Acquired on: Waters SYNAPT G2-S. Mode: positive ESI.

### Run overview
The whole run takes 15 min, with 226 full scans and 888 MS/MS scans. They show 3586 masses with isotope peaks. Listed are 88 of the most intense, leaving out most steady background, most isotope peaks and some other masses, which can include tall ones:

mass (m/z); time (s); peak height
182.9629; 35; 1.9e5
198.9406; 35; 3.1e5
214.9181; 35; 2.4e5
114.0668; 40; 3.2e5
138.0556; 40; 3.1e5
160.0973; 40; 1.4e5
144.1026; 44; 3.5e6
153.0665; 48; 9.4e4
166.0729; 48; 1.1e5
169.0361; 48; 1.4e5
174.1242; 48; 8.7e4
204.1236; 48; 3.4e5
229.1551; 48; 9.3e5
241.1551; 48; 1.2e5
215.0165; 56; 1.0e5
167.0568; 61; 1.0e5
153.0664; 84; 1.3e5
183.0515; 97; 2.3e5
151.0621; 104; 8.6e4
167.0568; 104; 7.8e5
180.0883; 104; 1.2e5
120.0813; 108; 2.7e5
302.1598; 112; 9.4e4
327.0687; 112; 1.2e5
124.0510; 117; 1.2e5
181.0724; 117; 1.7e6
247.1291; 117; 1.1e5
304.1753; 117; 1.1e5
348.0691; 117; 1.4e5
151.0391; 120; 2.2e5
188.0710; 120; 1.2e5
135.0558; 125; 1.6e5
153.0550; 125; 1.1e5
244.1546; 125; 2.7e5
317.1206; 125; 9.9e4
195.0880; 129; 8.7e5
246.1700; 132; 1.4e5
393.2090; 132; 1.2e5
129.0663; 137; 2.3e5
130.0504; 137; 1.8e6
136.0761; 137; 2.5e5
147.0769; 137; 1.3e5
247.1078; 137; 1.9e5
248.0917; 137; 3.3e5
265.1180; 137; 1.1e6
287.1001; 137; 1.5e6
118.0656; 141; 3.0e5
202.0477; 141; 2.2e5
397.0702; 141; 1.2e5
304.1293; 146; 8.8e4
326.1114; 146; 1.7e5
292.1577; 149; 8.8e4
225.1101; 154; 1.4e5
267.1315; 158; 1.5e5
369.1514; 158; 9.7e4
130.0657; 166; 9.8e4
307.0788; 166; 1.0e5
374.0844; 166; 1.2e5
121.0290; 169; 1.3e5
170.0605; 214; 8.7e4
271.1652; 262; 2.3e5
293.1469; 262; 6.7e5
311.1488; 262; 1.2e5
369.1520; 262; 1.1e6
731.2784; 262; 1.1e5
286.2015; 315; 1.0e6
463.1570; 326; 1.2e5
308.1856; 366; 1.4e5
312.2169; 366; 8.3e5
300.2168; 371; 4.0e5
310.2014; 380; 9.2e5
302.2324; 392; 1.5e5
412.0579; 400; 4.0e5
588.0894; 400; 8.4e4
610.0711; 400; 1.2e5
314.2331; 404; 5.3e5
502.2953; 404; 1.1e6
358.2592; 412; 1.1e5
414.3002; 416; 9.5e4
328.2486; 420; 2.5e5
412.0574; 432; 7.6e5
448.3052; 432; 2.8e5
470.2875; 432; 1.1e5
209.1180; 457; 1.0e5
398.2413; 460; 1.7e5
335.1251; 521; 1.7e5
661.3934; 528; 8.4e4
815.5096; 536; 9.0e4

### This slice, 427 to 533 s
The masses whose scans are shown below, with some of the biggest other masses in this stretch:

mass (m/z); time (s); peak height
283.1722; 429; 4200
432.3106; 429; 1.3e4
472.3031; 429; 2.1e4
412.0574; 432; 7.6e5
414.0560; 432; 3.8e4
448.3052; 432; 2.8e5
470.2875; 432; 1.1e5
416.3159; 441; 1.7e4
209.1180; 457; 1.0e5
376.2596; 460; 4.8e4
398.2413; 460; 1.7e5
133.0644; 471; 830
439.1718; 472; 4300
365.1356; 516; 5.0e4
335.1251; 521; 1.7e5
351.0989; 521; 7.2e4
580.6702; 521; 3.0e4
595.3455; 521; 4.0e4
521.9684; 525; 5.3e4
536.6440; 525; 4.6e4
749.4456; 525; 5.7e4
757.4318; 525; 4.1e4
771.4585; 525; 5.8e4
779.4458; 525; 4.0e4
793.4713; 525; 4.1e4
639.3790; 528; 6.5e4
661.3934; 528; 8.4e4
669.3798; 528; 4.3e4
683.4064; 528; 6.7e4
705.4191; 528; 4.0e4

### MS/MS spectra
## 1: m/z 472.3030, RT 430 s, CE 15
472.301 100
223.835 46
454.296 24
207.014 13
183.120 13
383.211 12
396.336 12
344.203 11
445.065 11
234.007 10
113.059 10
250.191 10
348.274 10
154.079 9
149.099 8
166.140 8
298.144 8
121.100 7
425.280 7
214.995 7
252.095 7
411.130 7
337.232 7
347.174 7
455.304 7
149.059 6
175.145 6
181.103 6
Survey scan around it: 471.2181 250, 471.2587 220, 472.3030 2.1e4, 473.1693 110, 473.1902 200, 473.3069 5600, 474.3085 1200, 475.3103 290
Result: Tentative composition C26H43NNaO5+. This scan alone may not settle the call.

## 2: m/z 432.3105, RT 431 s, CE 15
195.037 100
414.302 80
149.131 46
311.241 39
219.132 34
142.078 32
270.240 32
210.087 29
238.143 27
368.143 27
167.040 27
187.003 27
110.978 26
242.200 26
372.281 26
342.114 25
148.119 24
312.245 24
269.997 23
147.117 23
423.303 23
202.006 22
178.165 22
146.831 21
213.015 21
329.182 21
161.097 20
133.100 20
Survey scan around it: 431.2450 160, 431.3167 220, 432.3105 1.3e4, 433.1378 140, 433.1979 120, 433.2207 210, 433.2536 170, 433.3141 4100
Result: Tentative composition C26H42NO4+. Much of the strong signal is not assigned to this ion.

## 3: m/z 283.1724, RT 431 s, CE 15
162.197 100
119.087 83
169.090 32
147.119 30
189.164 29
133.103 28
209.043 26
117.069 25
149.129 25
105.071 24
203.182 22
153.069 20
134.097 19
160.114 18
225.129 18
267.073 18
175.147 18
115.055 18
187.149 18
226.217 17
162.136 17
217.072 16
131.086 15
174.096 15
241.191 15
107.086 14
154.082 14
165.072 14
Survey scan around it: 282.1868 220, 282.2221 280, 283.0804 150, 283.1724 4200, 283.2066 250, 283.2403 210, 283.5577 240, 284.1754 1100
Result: By mass alone: 115.055 C9H7+, 107.086 C8H11+, 105.071 C8H9+. No confident formula. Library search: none.

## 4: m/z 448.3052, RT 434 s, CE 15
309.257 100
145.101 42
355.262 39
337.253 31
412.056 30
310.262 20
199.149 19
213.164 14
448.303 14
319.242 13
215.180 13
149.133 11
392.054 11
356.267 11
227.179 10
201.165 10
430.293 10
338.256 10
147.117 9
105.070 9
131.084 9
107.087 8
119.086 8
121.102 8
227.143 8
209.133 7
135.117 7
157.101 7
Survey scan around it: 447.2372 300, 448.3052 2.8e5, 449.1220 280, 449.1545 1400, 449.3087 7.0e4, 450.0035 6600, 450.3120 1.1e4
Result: Ion C26H42NO5+, likely [M+H]+ of C26H41NO5; structure open. (p = 0.93). Likely class: Steroids and steroid derivatives.
Peak assignments: 448.303 precursor; 430.293 C26H40NO4+ (H2O lost); 355.262 C24H35O2+ (C2H7NO3 lost); 337.253 C24H33O+; 319.242 C24H31+; 309.257 C23H33+ (C3H9NO5 lost); 227.179 C17H23+; 227.143 C16H19O+; 215.180 C16H23+; 213.164 C16H21+; 209.133 C16H17+; 201.165 C15H21+; 199.149 C15H19+; 157.101 C12H13+; 149.133 C11H17+; 147.117 C11H15+; 145.101 C11H13+; 135.117 C10H15+; 131.084 C10H11+; 121.102 C9H13+; 119.086 C9H11+; 107.087 C8H11+; 105.070 C8H9+
Ranked candidates for C26H41NO5 [M+H]+: CC(CCC(=O)NCC(=O)O)C1CCC2C3CCC4CC(O)CCC4(C)C3CC(=O)C12C (in silico): 0.12; something else: 0.88

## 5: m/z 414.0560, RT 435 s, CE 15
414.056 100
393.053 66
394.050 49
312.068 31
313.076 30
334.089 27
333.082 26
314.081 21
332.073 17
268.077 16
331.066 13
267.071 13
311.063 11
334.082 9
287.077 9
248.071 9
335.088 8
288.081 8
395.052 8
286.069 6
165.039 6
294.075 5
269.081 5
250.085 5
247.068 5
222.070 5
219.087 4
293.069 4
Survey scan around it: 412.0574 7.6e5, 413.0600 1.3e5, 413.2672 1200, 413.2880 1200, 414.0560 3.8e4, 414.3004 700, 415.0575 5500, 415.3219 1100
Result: Precursor loses HF to 394.050, HPO3 to 334.089. No confident formula. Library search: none.

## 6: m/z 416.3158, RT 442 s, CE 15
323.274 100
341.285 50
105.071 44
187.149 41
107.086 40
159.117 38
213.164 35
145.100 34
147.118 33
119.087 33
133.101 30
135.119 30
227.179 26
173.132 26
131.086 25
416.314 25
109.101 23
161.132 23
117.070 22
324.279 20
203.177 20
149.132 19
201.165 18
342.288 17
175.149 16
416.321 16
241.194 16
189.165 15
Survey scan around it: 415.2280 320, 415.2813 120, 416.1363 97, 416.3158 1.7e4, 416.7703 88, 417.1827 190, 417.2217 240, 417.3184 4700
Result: Level 3: related to FA 20:4 amide of glycine, with +C4H6 (+54.0470 Da). Likely C26H41NO3, observed as [M+H]+. The link is tentative.
Peak assignments: 416.321 precursor; 416.314 precursor; 341.285 C24H37O+ (C2H5NO2 lost); 323.274 C24H35+ (C2H7NO3 lost); 241.194 C18H25+ (C8H17NO3 lost); 227.179 C17H23+ (C9H19NO3 lost); 213.164 C16H21+; 201.165 C15H21+; 189.165 C14H21+; 187.149 C14H19+; 175.149 C13H19+; 173.132 C13H17+; 161.132 C12H17+; 159.117 C12H15+; 149.132 C11H17+; 147.118 C11H15+; 145.100 C11H13+; 133.101 C10H13+; 131.086 C10H11+; 119.087 C9H11+; 117.070 C9H9+; 109.101 C8H13+; 107.086 C8H11+; 105.071 C8H9+

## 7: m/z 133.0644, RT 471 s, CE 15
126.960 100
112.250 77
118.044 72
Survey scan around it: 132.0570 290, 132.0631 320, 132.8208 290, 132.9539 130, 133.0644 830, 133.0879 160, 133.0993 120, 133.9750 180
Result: Tentative composition C9H9O+. May be an in-source fragment. Much of the strong signal is not assigned to this ion. The spectrum may be mixed.

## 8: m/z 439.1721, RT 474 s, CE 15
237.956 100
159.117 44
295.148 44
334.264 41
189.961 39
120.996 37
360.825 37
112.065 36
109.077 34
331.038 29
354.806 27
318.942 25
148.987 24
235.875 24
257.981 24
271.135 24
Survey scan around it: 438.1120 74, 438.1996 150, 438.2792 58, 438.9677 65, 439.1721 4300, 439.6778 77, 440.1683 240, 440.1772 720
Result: By mass alone: 159.117 C12H15+, 109.077 C6H9N2+. No confident formula. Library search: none.

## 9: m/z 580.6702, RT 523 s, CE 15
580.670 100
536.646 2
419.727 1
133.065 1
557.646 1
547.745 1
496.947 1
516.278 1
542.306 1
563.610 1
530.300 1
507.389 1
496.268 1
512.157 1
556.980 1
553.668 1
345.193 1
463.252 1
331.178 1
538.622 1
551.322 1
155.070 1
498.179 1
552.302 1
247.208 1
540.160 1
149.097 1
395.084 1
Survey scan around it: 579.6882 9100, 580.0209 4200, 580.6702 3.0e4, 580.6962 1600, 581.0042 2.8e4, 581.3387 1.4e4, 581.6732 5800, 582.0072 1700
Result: Precursor loses C3H6 to 538.622. No confident formula. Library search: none. The spectrum may be mixed.

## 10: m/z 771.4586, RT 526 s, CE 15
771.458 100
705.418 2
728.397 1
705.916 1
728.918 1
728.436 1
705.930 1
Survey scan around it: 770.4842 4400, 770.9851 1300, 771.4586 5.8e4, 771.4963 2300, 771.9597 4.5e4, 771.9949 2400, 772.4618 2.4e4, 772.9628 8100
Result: Likely multiply charged ion. This ion alone may not settle the call. (p = 0.90)

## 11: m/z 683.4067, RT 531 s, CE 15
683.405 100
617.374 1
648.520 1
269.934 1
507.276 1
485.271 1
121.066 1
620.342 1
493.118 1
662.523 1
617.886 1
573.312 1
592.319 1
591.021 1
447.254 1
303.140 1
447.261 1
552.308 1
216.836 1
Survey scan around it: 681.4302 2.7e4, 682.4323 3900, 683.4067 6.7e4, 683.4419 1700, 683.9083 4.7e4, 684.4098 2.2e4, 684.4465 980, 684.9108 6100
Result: Likely multiply charged ion. This ion alone may not settle the call. (p = 0.90)

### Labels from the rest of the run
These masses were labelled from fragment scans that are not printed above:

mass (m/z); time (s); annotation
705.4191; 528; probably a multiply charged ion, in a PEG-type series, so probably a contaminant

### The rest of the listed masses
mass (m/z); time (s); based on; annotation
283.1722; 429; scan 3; unassigned
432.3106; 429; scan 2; tentatively C26H42NO4+ (the spectrum may be mixed)
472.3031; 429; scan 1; tentatively C26H43NNaO5+
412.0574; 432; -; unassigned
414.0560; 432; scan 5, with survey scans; probably an isotope peak of 412.0574
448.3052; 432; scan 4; probably C26H41NO5 [M+H]+
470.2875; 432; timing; probably [M+Na]+ of the molecule that gives 448.3052 (C26H41NO5)
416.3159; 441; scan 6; probably C26H41NO3 [M+H]+
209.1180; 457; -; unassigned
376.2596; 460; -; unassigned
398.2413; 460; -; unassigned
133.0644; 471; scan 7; tentatively C9H9O+ (the spectrum may be mixed)
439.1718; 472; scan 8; unassigned
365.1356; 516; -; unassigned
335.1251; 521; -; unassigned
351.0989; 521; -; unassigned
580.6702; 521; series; probably a PEG-type polymer or detergent, in a series with steps of C2H4O
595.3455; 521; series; probably a PEG-type polymer or detergent, in a series with steps of C2H4O
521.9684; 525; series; probably a PEG-type polymer or detergent, in a series with steps of C2H4O
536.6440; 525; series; probably a PEG-type polymer or detergent, in a series with steps of C2H4O
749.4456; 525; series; probably a PEG-type polymer or detergent, in a series with steps of C2H4O
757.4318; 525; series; probably a PEG-type polymer or detergent, in a series with steps of C2H4O
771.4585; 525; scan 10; probably a multiply charged ion, in a PEG-type series, so probably a contaminant
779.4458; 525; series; probably a PEG-type polymer or detergent, in a series with steps of C2H4O
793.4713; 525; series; probably a PEG-type polymer or detergent, in a series with steps of C2H4O
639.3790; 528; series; probably a PEG-type polymer or detergent, in a series with steps of C2H4O
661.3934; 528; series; probably a PEG-type polymer or detergent, in a series with steps of C2H4O
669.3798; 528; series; probably a PEG-type polymer or detergent, in a series with steps of C2H4O
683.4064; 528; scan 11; probably a multiply charged ion, in a PEG-type series, so probably a contaminant

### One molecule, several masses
- At 432 s, 2 masses probably come from one molecule, C26H41NO5: 448.3052 [M+H]+ and 470.2875 [M+Na]+.